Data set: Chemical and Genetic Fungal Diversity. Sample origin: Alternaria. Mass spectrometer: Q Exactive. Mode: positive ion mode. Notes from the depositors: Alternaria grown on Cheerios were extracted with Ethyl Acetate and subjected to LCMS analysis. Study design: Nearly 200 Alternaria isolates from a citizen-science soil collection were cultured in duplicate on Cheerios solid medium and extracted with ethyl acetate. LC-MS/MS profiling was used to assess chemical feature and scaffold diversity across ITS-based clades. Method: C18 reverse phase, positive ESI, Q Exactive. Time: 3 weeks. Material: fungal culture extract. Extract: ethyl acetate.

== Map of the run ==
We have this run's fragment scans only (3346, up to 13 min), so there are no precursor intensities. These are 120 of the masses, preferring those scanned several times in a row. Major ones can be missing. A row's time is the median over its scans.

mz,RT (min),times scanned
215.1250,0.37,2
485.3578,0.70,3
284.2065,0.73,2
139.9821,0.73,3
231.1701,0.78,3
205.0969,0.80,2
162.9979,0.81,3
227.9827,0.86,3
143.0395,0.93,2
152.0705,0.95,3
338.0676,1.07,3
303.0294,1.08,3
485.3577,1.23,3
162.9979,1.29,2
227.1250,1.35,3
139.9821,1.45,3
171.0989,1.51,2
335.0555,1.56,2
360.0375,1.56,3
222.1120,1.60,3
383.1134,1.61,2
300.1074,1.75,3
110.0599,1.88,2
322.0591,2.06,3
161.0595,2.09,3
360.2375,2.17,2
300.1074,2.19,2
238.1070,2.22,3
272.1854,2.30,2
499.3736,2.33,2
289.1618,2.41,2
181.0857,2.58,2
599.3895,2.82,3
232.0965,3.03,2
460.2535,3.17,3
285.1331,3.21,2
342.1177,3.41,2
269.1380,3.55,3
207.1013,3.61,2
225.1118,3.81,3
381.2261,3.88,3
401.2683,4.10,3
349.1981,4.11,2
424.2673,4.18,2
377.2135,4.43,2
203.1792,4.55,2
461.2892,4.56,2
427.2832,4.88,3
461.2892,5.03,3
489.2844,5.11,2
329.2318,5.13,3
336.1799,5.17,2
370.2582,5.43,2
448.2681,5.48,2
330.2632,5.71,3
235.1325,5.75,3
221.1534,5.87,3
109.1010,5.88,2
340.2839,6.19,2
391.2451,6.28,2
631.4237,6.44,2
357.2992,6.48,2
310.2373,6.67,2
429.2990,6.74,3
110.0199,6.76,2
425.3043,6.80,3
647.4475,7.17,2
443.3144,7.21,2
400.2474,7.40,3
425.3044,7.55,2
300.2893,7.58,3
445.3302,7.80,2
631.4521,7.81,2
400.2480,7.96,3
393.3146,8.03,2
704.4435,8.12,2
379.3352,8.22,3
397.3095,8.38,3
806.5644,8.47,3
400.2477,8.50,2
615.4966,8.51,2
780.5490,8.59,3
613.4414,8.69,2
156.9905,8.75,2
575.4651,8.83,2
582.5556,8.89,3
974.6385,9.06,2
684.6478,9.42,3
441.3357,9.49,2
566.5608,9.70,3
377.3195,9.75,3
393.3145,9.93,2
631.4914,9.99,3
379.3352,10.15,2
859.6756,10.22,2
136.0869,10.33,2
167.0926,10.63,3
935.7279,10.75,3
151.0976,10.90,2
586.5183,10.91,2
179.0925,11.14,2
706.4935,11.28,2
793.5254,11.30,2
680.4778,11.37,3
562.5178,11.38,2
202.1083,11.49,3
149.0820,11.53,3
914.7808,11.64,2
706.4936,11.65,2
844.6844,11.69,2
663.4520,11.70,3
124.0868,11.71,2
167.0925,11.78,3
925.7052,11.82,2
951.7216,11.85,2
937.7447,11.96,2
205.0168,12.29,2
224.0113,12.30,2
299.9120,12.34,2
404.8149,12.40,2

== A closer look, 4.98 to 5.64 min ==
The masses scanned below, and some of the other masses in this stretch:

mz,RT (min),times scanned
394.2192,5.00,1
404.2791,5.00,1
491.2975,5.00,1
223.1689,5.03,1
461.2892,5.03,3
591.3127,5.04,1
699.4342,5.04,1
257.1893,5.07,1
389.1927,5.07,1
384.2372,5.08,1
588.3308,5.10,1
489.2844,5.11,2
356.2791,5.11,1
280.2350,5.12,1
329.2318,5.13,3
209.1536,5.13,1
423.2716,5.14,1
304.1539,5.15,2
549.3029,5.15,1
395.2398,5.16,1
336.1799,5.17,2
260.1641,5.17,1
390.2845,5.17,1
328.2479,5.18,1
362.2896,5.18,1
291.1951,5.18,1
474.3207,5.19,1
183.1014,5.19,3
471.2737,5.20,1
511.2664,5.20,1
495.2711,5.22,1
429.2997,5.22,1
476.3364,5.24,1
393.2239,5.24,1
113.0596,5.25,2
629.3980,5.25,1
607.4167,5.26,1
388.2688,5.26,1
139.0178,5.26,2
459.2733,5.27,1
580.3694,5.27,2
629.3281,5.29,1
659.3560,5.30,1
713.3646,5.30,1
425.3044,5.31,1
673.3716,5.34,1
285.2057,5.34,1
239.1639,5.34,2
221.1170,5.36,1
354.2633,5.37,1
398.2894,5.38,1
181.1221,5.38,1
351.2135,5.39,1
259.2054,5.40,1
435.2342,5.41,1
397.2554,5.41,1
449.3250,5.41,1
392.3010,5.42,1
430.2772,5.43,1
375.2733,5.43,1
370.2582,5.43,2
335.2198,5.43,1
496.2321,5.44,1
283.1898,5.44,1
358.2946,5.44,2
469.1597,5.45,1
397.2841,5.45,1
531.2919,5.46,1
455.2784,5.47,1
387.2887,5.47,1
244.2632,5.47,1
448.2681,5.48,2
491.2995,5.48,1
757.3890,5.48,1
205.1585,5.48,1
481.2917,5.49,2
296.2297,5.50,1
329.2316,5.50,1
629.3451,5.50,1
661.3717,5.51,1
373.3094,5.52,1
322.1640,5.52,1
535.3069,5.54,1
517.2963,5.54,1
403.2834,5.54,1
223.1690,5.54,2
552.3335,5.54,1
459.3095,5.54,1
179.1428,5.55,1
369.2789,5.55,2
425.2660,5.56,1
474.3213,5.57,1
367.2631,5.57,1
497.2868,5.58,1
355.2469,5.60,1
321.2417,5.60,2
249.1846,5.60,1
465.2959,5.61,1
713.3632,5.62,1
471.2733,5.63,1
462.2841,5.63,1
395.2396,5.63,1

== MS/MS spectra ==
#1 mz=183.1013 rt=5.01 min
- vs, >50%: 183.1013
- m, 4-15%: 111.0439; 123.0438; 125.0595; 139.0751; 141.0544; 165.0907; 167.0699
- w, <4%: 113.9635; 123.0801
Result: C10H15O3+; most likely C10H14O3 as [M+H]+. No structure assigned. Confidence 0.88.
Assigned peaks:
- m/z 183.1013 C10H15O3+ (precursor)
- m/z 167.0699 C9H11O3+ loss of CH4
- m/z 165.0907 C10H13O2+ loss of H2O
- m/z 141.0544 C7H9O3+ loss of C3H6
- m/z 139.0751 C8H11O2+ loss of C2H4O
- m/z 125.0595 C7H9O2+ loss of C3H6O
- m/z 123.0801 C8H11O+ loss of C2H4O2
- m/z 123.0438 C7H7O2+ loss of C3H8O
- m/z 111.0439 C6H7O2+ loss of C4H8O

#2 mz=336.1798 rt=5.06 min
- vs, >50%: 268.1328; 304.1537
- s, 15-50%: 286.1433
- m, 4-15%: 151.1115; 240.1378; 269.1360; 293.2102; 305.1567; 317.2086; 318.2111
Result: C18H26NO5+; most likely C18H25NO5 as [M+H]+. No structure assigned. Confidence 0.95.
Structure candidates for C18H25NO5 [M+H]+, most likely first:
- COc1c2c(nc3occc13)C(CCC(C)(C)O)(OC)C(O)CC2 (0.29)
- other (0.71)
Assigned peaks:
- m/z 304.1537 C17H22NO4+ loss of CH4O
- m/z 286.1433 C17H20NO3+
- m/z 268.1328 C17H18NO2+
- m/z 240.1378 C16H18NO+
- m/z 151.1115 C10H15O+

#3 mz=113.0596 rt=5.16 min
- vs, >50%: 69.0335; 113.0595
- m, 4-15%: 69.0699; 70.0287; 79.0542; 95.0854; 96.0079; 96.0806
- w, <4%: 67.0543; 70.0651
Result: Tentatively (Hydroxyethyl)methacrylate, C=C(C)C(=O)OCCO (C6H10O3, [M+H-H2O]+). Confidence 0.66.
Structure candidates for C6H10O3 [M+H-H2O]+, most likely first:
- (Hydroxyethyl)methacrylate, C=C(C)C(=O)OCCO (0.66)
- other (0.34)
Assigned peaks:
- m/z 113.0595 C6H9O2+ (precursor)
- m/z 69.0699 C5H9+ loss of CO2
- m/z 69.0335 C4H5O+ loss of C2H4O
- m/z 67.0543 C5H7+ loss of CH2O2

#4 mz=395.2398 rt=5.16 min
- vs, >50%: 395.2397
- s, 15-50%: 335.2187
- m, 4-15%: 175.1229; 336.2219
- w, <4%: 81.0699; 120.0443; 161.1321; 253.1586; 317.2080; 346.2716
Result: C20H36NaO6+; most likely C20H36O6 as [M+Na]+. No structure assigned. Confidence 0.98. Class: Fatty Acyls.
Assigned peaks:
- m/z 395.2397 C20H36NaO6+ (precursor)
- m/z 335.2187 C18H32NaO4+ loss of C2H4O2
- m/z 317.2080 C18H30NaO3+ loss of C2H6O3

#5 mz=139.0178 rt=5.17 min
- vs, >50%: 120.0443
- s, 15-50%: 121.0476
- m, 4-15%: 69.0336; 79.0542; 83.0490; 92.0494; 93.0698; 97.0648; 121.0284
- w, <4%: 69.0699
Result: Reads as calcium adduct ion (CaC4H7N2O+). A better scan would help confirm this. Confidence 0.77.

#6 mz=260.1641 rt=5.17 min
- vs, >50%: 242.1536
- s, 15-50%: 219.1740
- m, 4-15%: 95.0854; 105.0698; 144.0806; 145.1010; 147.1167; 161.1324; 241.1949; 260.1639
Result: Composition C16H22NO2+; not identified further. Confidence 1.00.
Assigned peaks:
- m/z 260.1639 C16H22NO2+ (precursor)
- m/z 242.1536 C16H20NO+ loss of H2O
- m/z 161.1324 C12H17+ loss of C4H5NO2
- m/z 147.1167 C11H15+
- m/z 145.1010 C11H13+
- m/z 144.0806 C10H10N+
- m/z 105.0698 C8H9+
- m/z 95.0854 C7H11+

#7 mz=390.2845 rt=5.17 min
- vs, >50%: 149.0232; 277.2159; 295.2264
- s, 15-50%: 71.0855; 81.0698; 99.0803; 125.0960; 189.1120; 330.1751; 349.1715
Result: Elutes with scan 4, and together they fit one molecule, C20H36O6, as [M+Na]+ there and [M+NH4]+ here. That would make the ion C20H40NO6+.
Assigned peaks:
- m/z 295.2264 C18H31O3+
- m/z 277.2159 C18H29O2+
- m/z 189.1120 C9H17O4+
- m/z 149.0232 C8H5O3+
- m/z 125.0960 C8H13O+
- m/z 99.0803 C6H11O+
- m/z 81.0698 C6H9+
- m/z 71.0855 C5H11+

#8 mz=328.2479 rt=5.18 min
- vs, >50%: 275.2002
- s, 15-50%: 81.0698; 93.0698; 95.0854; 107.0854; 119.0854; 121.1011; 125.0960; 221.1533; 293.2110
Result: C18H34NO4+; most likely C18H30O4 as [M+NH4]+. No structure assigned. Confidence 0.96.
Assigned peaks:
- m/z 293.2110 C18H29O3+ loss of H2O + NH3
- m/z 275.2002 C18H27O2+ loss of 2 H2O + NH3
- m/z 125.0960 C8H13O+
- m/z 119.0854 C9H11+
- m/z 107.0854 C8H11+
- m/z 95.0854 C7H11+
- m/z 93.0698 C7H9+
- m/z 81.0698 C6H9+

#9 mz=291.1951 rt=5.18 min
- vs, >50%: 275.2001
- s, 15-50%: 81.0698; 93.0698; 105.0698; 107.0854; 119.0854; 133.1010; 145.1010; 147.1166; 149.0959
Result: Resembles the [M+H-2H2O]+ spectrum of FA 18:2;O3 (m/z 293.2111); the precursor differs by -H2. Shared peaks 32, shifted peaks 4. That gives C18H27O3+. The scaffold is a hypothesis.
Assigned peaks:
- m/z 149.0959 C10H13O+
- m/z 147.1166 C11H15+
- m/z 145.1010 C11H13+
- m/z 133.1010 C10H13+
- m/z 119.0854 C9H11+
- m/z 107.0854 C8H11+
- m/z 105.0698 C8H9+
- m/z 93.0698 C7H9+
- m/z 81.0698 C6H9+

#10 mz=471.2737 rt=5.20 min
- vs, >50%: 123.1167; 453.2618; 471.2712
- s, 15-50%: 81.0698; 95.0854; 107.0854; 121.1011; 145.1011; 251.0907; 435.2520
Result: Composition C28H39O6+; not identified further. Confidence 0.97.
Assigned peaks:
- m/z 471.2712 C28H39O6+ (precursor)
- m/z 453.2618 C28H37O5+ loss of H2O
- m/z 435.2520 C28H35O4+ loss of 2 H2O
- m/z 251.0907 C13H15O5+
- m/z 145.1011 C11H13+
- m/z 123.1167 C9H15+
- m/z 107.0854 C8H11+
- m/z 95.0854 C7H11+
- m/z 81.0698 C6H9+

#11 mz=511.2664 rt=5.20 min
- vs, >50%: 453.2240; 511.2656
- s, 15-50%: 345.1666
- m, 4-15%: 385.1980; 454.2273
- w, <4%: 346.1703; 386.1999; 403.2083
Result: C28H40NaO7+; most likely C28H40O7 as [M+Na]+. No structure assigned. Confidence 0.97.
Assigned peaks:
- m/z 511.2656 C28H40NaO7+ (precursor)
- m/z 453.2240 C25H34NaO6+ loss of C3H6O
- m/z 403.2083 C21H32NaO6+
- m/z 385.1980 C21H30NaO5+
- m/z 345.1666 C18H26NaO5+

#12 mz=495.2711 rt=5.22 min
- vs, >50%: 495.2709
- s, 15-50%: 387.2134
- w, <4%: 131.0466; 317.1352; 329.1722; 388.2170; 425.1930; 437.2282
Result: C28H40NaO6+; most likely C28H40O6 as [M+Na]+. No structure assigned. Confidence 0.98.
Assigned peaks:
- m/z 495.2709 C28H40NaO6+ (precursor)
- m/z 437.2282 C25H34NaO5+ loss of C3H6O
- m/z 425.1930 C23H30NaO6+ loss of C5H10
- m/z 387.2134 C21H32NaO5+
- m/z 329.1722 C18H26NaO4+
- m/z 317.1352 C16H22NaO5+

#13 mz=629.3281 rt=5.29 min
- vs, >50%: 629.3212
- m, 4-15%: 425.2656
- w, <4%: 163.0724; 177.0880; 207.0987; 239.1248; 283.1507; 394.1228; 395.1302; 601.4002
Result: Not annotated.

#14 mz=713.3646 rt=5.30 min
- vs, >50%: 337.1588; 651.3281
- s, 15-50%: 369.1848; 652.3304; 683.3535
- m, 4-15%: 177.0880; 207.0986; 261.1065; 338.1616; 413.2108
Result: Neutral losses: CH2O to 683.3535.

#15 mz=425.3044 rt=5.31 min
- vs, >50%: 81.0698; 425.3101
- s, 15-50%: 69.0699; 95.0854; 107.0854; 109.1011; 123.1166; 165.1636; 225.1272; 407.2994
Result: Tentative formulas, best first: C28H41O3+, score 0.86. If C28H41O3+: assigned ions: 225.1272 C16H17O+, 165.1636 C12H21+, 123.1166 C9H15+, 109.1011 C8H13+, 107.0854 C8H11+, 95.0854 C7H11+, 81.0698 C6H9+, 69.0699 C5H9+. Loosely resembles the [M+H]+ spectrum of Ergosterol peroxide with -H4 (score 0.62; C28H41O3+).

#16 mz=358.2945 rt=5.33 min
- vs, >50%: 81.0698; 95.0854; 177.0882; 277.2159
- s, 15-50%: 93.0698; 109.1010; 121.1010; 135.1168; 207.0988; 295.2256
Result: Composition C20H40NO4+; not identified further. Confidence 0.90. Class: Organonitrogen compounds. A better scan would help confirm this.
Assigned peaks:
- m/z 295.2256 C18H31O3+
- m/z 277.2159 C18H29O2+
- m/z 135.1168 C10H15+
- m/z 109.1010 C8H13+
- m/z 95.0854 C7H11+
- m/z 93.0698 C7H9+
- m/z 81.0698 C6H9+

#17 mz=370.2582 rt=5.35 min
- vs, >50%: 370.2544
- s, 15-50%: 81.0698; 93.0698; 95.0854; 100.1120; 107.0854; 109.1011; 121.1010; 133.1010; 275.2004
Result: Tentative formulas, best first: C20H36NO5+, score 0.87. If C20H36NO5+: fragment formulas: 275.2004 C18H27O2+, 133.1010 C10H13+, 109.1011 C8H13+, 107.0854 C8H11+, 100.1120 C6H14N+, 95.0854 C7H11+, 93.0698 C7H9+, 81.0698 C6H9+.

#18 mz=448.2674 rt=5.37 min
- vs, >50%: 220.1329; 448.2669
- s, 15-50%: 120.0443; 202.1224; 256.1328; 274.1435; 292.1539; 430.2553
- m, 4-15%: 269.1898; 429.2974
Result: Ion formula probably C25H38NO6+. A better scan would help confirm this. Confidence 0.79.
Assigned peaks:
- m/z 448.2669 C25H38NO6+ (precursor)
- m/z 292.1539 C16H22NO4+
- m/z 274.1435 C16H20NO3+
- m/z 269.1898 C19H25O+
- m/z 256.1328 C16H18NO2+
- m/z 220.1329 C13H18NO2+
- m/z 202.1224 C13H16NO+
- m/z 120.0443 C7H6NO+

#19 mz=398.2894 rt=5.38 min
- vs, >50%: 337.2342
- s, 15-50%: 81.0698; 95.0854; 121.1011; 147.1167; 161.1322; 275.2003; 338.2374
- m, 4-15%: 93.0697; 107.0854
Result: Ion formula probably C22H40NO5+. Confidence 0.66.
Assigned peaks:
- m/z 161.1322 C12H17+
- m/z 147.1167 C11H15+
- m/z 107.0854 C8H11+
- m/z 95.0854 C7H11+
- m/z 93.0697 C7H9+
- m/z 81.0698 C6H9+

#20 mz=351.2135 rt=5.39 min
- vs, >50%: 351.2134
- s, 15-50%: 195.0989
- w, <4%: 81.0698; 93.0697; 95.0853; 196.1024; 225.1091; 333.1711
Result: C18H32NaO5+; most likely C18H32O5 as [M+Na]+. No structure assigned. Confidence 0.75.
Assigned peaks:
- m/z 351.2134 C18H32NaO5+ (precursor)
- m/z 225.1091 C10H18NaO4+
- m/z 195.0989 C9H16NaO3+

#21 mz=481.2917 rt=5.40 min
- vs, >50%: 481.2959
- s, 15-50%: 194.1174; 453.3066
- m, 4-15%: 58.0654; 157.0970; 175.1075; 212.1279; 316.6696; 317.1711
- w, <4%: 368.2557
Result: By mass alone: 157.0970 C7H13N2O2+, 58.0654 C3H8N+.

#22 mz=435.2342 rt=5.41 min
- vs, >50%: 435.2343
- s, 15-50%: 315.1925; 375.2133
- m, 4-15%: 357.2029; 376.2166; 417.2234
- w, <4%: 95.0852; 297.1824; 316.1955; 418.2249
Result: Neutral losses: H2O to 417.2234, C2H4O2 to 375.2133. Tentative formulas, best first: C22H36NaO7+, score 0.76. The first would be C22H36O7 as [M+Na]+. If C22H36NaO7+: fragments: 417.2234 C22H34NaO6+, 375.2133 C20H32NaO5+, 357.2029 C20H30NaO4+, 315.1925 C18H28NaO3+, 297.1824 C18H26NaO2+. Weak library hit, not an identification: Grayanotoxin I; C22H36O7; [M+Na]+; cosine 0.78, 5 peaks.

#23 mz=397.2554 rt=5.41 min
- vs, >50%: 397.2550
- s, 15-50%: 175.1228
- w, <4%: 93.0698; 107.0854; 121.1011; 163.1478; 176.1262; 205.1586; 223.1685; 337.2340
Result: Ion formula probably C20H38NaO6+. Another ion of the same compound would help confirm this.

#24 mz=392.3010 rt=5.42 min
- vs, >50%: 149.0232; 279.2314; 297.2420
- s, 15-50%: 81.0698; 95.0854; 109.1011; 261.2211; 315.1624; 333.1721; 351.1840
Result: C20H42NO6+; most likely C20H38O6 as [M+NH4]+. No structure assigned. A better scan would help confirm this. Confidence 0.87.
Assigned peaks:
- m/z 297.2420 C18H33O3+
- m/z 279.2314 C18H31O2+
- m/z 261.2211 C18H29O+
- m/z 109.1011 C8H13+
- m/z 95.0854 C7H11+
- m/z 81.0698 C6H9+

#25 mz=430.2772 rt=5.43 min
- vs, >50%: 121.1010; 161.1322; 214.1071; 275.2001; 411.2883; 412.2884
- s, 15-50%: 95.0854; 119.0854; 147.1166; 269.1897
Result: By mass alone: 161.1322 C12H17+, 147.1166 C11H15+, 119.0854 C9H11+, 95.0854 C7H11+.

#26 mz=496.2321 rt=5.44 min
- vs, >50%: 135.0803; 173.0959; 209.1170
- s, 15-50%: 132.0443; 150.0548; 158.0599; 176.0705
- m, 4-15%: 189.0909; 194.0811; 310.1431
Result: Composition C28H34NO7+; not identified further. Confidence 0.99.
Assigned peaks:
- m/z 310.1431 C19H20NO3+
- m/z 209.1170 C12H17O3+
- m/z 194.0811 C10H12NO3+
- m/z 189.0909 C12H13O2+
- m/z 176.0705 C10H10NO2+
- m/z 173.0959 C12H13O+
- m/z 158.0599 C10H8NO+
- m/z 150.0548 C8H8NO2+
- m/z 135.0803 C9H11O+
- m/z 132.0443 C8H6NO+

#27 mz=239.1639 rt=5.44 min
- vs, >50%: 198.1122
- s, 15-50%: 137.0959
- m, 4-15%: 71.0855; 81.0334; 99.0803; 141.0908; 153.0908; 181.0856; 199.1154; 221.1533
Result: Ion formula probably C14H23O3+. Much of the strong signal is not assigned to this ion.

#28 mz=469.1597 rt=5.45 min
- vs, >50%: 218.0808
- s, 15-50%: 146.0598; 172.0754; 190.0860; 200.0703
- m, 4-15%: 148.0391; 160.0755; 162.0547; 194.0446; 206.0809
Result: C24H25N2O8+; most likely C24H24N2O8 as [M+H]+. No structure assigned. Confidence 0.76.
Assigned peaks:
- m/z 218.0808 C12H12NO3+
- m/z 206.0809 C11H12NO3+
- m/z 200.0703 C12H10NO2+
- m/z 194.0446 C9H8NO4+
- m/z 190.0860 C11H12NO2+
- m/z 172.0754 C11H10NO+
- m/z 162.0547 C9H8NO2+
- m/z 160.0755 C10H10NO+
- m/z 148.0391 C8H6NO2+
- m/z 146.0598 C9H8NO+

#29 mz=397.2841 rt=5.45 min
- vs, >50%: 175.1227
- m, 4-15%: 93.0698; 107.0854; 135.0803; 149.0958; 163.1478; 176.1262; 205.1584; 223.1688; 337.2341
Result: Ion formula probably C25H37N2O2+. Confidence 0.80.
Assigned peaks:
- m/z 223.1688 C14H23O2+
- m/z 205.1584 C14H21O+
- m/z 175.1227 C11H15N2+
- m/z 163.1478 C12H19+
- m/z 149.0958 C10H13O+
- m/z 135.0803 C9H11O+
- m/z 107.0854 C8H11+
- m/z 93.0698 C7H9+

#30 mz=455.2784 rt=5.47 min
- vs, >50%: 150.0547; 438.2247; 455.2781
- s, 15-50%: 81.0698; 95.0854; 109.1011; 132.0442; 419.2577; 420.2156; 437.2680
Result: Composition C28H39O5+; not identified further. A better scan would help confirm this. Confidence 0.98.
Assigned peaks:
- m/z 455.2781 C28H39O5+ (precursor)
- m/z 437.2680 C28H37O4+ loss of H2O
- m/z 419.2577 C28H35O3+ loss of 2 H2O
- m/z 109.1011 C8H13+
- m/z 95.0854 C7H11+
- m/z 81.0698 C6H9+

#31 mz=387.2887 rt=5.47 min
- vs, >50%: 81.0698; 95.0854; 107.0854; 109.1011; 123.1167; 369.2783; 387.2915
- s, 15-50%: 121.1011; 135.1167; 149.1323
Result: Formula C25H38O3, ion [M+H]+. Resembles 9-acetyl-17-hydroxy-10,14-dimethyl-20-oxahexacyclo[11.9.0.0<2,10>.0<4,9>.0<14, 19>.0<19,21>]docosane (CC(=O)C12CCCCC1CC1C3CC4OC45CC(O)CCC5(C)C3CCC12C) but not peak for peak; possibly an isomer. Belongs to Lipids and lipid-like molecules / Steroids and steroid derivatives.
Assigned peaks:
- m/z 387.2915 C25H39O3+ (precursor)
- m/z 369.2783 C25H37O2+ loss of H2O
- m/z 149.1323 C11H17+
- m/z 135.1167 C10H15+
- m/z 109.1011 C8H13+
- m/z 107.0854 C8H11+
- m/z 95.0854 C7H11+
- m/z 81.0698 C6H9+

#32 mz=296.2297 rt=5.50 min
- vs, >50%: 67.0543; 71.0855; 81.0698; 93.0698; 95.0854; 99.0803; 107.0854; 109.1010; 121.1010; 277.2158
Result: C18H31O3+; most likely C18H30O3 as [M+H]+. No structure assigned. The selected precursor is its M+1 isotope peak. Confidence 0.92.

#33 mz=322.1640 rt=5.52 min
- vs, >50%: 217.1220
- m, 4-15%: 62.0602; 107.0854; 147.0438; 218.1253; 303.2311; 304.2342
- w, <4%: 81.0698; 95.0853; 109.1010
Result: C17H24NO5+; most likely C17H23NO5 as [M+H]+. No structure assigned. Confidence 0.77.
Assigned peaks:
- m/z 217.1220 C14H17O2+
- m/z 147.0438 C9H7O2+
- m/z 107.0854 C8H11+
- m/z 62.0602 C2H8NO+

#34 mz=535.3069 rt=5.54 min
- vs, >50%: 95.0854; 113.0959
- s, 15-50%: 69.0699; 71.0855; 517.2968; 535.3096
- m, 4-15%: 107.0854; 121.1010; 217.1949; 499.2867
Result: Neutral losses: H2O to 517.2968. Tentative formulas, best first: C30H47O6S+, score 0.65. If C30H47O6S+: fragments: 517.2968 C30H45O5S+, 499.2867 C30H43O4S+, 217.1949 C16H25+, 113.0959 C7H13O+, 107.0854 C8H11+, 95.0854 C7H11+, 71.0855 C5H11+, 69.0699 C5H9+.

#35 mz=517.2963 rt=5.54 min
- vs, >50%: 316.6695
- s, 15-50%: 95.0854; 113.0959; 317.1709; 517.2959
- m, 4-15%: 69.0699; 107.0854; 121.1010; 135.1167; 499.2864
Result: Neutral losses: H2O to 499.2864. By mass alone: 135.1167 C10H15+, 113.0959 C7H13O+, 107.0854 C8H11+, 95.0854 C7H11+, 69.0699 C5H9+.

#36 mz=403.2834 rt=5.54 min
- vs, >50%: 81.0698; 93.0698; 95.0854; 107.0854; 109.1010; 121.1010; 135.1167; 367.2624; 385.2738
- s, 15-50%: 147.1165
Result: Tentatively terpestacin, CC1=CCC2(C)C(=O)C(O)=C(C(C)CO)C2CC=C(C)C(O)CCC(C)=CCC1 (C25H38O4, [M+H]+). Confidence 0.51.
Structure candidates for C25H38O4 [M+H]+, most likely first:
- terpestacin, CC1=CCC2(C)C(=O)C(O)=C(C(C)CO)C2CC=C(C)C(O)CCC(C)=CCC1 (0.51)
- other (0.49)
Assigned peaks:
- m/z 385.2738 C25H37O3+ loss of H2O
- m/z 367.2624 C25H35O2+ loss of 2 H2O
- m/z 147.1165 C11H15+
- m/z 135.1167 C10H15+
- m/z 109.1010 C8H13+
- m/z 107.0854 C8H11+
- m/z 95.0854 C7H11+
- m/z 93.0698 C7H9+
- m/z 81.0698 C6H9+

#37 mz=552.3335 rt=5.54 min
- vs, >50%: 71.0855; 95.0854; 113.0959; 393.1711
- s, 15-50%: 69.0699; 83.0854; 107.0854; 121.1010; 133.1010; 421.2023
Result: By mass alone: 133.1010 C10H13+, 113.0959 C7H13O+, 107.0854 C8H11+, 95.0854 C7H11+, 83.0854 C6H11+, 71.0855 C5H11+, 69.0699 C5H9+.

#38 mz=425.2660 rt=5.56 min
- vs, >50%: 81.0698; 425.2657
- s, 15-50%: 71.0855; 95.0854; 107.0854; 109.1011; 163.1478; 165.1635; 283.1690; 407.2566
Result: Appears at about the same time as scan 36, and together they fit one molecule, C25H38O4, as [M+H]+ there and [M+Na]+ here. The ion is then C25H38NaO4+.
Structure candidates for C25H38O4 [M+Na]+, most likely first:
- Oxprenoate, CCCC1CC2=CC(=O)CCC2(C)C2CCC3(C)C(CCC3(O)CCC(=O)O)C12 (0.21)
- CC(C)=CC1CC(C)C2(CCC3(C)CC4C5C(=CCC32)COC5(O)CC4(C)O)O1 (0.12)
- Drophiobolin A, CC1=CC(=O)C2C(C=O)=CCC3C(C)(CCC3(O)C(C)CCCC(C)(C)O)CC12 (0.09)
- CC(C)=CC1CC(C)C2(CCC3(C)CC4C5C(=CCC32)C(O)OC5CC4(C)O)O1 (0.08)
- CC(C)=CC1CC(C)C2(CCC3(C)CC4C(C(=O)CC4(C)O)C(CO)=CCC32)O1 (in silico) (0.03)
- other (0.47)
Assigned peaks:
- m/z 425.2657 C25H38NaO4+ (precursor)
- m/z 283.1690 C19H23O2+
- m/z 165.1635 C12H21+
- m/z 163.1478 C12H19+
- m/z 109.1011 C8H13+
- m/z 107.0854 C8H11+
- m/z 95.0854 C7H11+
- m/z 81.0698 C6H9+
- m/z 71.0855 C5H11+

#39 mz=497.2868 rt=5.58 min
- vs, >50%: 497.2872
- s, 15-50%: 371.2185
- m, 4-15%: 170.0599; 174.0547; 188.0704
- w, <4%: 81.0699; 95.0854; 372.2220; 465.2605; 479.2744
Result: By mass alone: 81.0699 C6H9+.

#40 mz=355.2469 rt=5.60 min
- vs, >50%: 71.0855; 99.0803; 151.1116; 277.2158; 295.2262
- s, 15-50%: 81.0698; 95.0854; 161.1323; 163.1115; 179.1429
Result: C20H35O5+; most likely C20H34O5 as [M+H]+. No structure assigned. Confidence 0.76.
Assigned peaks:
- m/z 295.2262 C18H31O3+ loss of C2H4O2
- m/z 277.2158 C18H29O2+ loss of C2H6O3
- m/z 179.1429 C12H19O+
- m/z 163.1115 C11H15O+
- m/z 161.1323 C12H17+
- m/z 151.1116 C10H15O+
- m/z 99.0803 C6H11O+
- m/z 95.0854 C7H11+
- m/z 81.0698 C6H9+
- m/z 71.0855 C5H11+

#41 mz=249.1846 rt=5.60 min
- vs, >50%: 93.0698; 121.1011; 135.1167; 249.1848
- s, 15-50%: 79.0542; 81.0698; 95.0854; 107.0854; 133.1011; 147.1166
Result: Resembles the [M+H-H2O]+ spectrum of FA 18:3;O (m/z 277.2162); the precursor differs by -C2H4. (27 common, 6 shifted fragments) Ion formula C16H25O2+. The link is tentative.
Assigned peaks:
- m/z 249.1848 C16H25O2+ (precursor)
- m/z 147.1166 C11H15+
- m/z 135.1167 C10H15+
- m/z 133.1011 C10H13+
- m/z 107.0854 C8H11+
- m/z 95.0854 C7H11+
- m/z 93.0698 C7H9+
- m/z 81.0698 C6H9+
- m/z 79.0542 C6H7+

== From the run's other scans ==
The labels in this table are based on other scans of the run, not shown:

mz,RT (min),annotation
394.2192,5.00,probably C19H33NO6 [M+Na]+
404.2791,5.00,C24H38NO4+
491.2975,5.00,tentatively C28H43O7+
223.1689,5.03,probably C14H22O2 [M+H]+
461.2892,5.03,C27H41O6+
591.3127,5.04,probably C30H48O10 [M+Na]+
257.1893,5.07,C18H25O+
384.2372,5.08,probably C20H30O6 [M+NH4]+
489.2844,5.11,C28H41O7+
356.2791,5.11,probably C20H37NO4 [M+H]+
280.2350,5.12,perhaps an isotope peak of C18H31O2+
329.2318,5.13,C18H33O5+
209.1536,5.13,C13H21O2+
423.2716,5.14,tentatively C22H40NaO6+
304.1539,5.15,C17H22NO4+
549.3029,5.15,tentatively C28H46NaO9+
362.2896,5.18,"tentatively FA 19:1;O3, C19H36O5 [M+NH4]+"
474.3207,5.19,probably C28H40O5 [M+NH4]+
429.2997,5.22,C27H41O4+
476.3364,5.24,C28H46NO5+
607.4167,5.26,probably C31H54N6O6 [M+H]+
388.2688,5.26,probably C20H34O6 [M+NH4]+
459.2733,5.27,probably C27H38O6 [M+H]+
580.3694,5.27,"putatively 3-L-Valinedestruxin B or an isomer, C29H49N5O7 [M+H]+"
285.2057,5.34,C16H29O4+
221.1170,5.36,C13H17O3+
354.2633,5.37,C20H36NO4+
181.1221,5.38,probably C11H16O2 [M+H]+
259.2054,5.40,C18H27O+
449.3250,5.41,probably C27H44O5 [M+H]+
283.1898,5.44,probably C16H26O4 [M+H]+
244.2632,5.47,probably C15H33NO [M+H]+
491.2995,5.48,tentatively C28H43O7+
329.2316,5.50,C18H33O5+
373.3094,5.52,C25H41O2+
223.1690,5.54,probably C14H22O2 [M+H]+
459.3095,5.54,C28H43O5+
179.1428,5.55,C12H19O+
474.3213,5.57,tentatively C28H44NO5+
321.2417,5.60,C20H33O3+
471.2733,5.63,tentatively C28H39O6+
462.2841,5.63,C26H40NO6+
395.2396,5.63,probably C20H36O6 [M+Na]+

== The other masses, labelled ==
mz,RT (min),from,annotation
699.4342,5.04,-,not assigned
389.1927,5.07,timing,probably [M+Na]+ of the molecule that gives 384.2372 (C20H30O6)
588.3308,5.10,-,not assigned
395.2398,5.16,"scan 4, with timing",probably [M+Na]+ of the molecule that gives 390.2845 (C20H36O6)
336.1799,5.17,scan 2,probably C18H25NO5 [M+H]+
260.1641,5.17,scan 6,C16H22NO2+
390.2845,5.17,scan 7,probably C20H36O6 [M+NH4]+
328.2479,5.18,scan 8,probably C18H30O4 [M+NH4]+
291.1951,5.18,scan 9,C18H27O3+
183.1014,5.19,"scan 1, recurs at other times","probably C10H14O3 [M+H]+ (perhaps background, or a peak's tail)"
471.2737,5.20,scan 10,C28H39O6+
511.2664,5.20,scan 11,probably C28H40O7 [M+Na]+
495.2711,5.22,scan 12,probably C28H40O6 [M+Na]+
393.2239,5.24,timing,probably [M+Na]+ of the molecule that gives 388.2688 (C20H34O6)
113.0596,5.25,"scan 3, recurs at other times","tentatively (Hydroxyethyl)methacrylate, C6H10O3 [M+H-H2O]+, usually a lab contaminant (perhaps background, or a peak's tail)"
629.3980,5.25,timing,probably [M+Na]+ of the molecule that gives 607.4167 (C31H54N6O6)
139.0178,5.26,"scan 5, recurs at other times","probably a calcium adduct ion (perhaps background, or a peak's tail)"
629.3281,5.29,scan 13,not assigned
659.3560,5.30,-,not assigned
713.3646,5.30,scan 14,not assigned
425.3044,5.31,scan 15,not assigned
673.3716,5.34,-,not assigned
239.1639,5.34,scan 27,tentatively C14H23O3+ (the spectrum may be mixed)
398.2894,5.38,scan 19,tentatively C22H40NO5+
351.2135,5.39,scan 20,probably C18H32O5 [M+Na]+
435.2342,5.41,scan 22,not assigned
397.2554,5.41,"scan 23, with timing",probably [M+Na]+ of the molecule that gives 392.3010 (C20H38O6)
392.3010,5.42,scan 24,probably C20H38O6 [M+NH4]+
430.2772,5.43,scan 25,not assigned
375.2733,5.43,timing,probably [M+H]+ of the molecule that gives 392.3010 (C20H38O6)
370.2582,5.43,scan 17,not assigned
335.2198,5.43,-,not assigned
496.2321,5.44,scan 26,C28H34NO7+
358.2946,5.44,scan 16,probably C20H40NO4+
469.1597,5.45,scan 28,probably C24H24N2O8 [M+H]+
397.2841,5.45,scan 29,tentatively C25H37N2O2+
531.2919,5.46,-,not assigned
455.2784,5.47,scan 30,probably C28H39O5+
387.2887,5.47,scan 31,"tentatively 9-acetyl-17-hydroxy-10,14-dimethyl-20-oxahexacyclo[11.9.0.0<2,10>.0<4,9>.0<14, 19>.0<19,21>]docosane or an isomer, C25H38O3 [M+H]+"
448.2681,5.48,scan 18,tentatively C25H38NO6+
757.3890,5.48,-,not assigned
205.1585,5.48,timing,probably [M+H-H2O]+ of the molecule that gives 223.1690 (C14H22O2)
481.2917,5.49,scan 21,not assigned
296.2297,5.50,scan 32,perhaps an isotope peak of C18H31O3+
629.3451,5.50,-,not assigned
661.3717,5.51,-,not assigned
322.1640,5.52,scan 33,probably C17H23NO5 [M+H]+
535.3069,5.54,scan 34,not assigned
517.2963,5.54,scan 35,not assigned
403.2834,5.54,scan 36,"tentatively terpestacin, C25H38O4 [M+H]+"
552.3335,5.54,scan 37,not assigned
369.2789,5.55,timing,probably [M+H-H2O]+ of the molecule that gives 387.2887 (C25H38O3)
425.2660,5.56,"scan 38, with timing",probably [M+Na]+ of the molecule that gives 403.2834 (tentatively terpestacin)
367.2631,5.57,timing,probably [M+H-2H2O]+ of the molecule that gives 403.2834 (tentatively terpestacin)
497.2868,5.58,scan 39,not assigned
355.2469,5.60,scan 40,probably C20H34O5 [M+H]+
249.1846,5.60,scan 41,C16H25O2+
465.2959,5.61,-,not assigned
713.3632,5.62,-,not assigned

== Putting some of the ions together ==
- At 5.08 min, 2 masses probably come from one molecule, C20H30O6: 384.2372 [M+NH4]+ and 389.1927 [M+Na]+.
- At 5.17 min, 2 masses probably come from one molecule, C20H36O6: 390.2845 [M+NH4]+ and 395.2398 [M+Na]+.
- At 5.26 min, 2 masses probably come from one molecule, C31H54N6O6: 607.4167 [M+H]+ and 629.3980 [M+Na]+.
- At 5.26 min, 2 masses probably come from one molecule, C20H34O6: 388.2688 [M+NH4]+ and 393.2239 [M+Na]+.
- At 5.42 min, 3 masses probably come from one molecule, C20H38O6: 392.3010 [M+NH4]+, 375.2733 [M+H]+ and 397.2554 [M+Na]+.
- At 5.47 min, 2 masses probably come from one molecule, tentatively 9-acetyl-17-hydroxy-10,14-dimethyl-20-oxahexacyclo[11.9.0.0<2,10>.0<4,9>.0<14, 19>.0<19,21>]docosane or an isomer (C25H38O3): 387.2887 [M+H]+ and 369.2789 [M+H-H2O]+.
- At 5.54 min, 3 masses probably come from one molecule, tentatively terpestacin (C25H38O4): 403.2834 [M+H]+, 425.2660 [M+Na]+ and 367.2631 [M+H-2H2O]+.
- At 5.54 min, 2 masses probably come from one molecule, C14H22O2: 223.1690 [M+H]+ and 205.1585 [M+H-H2O]+.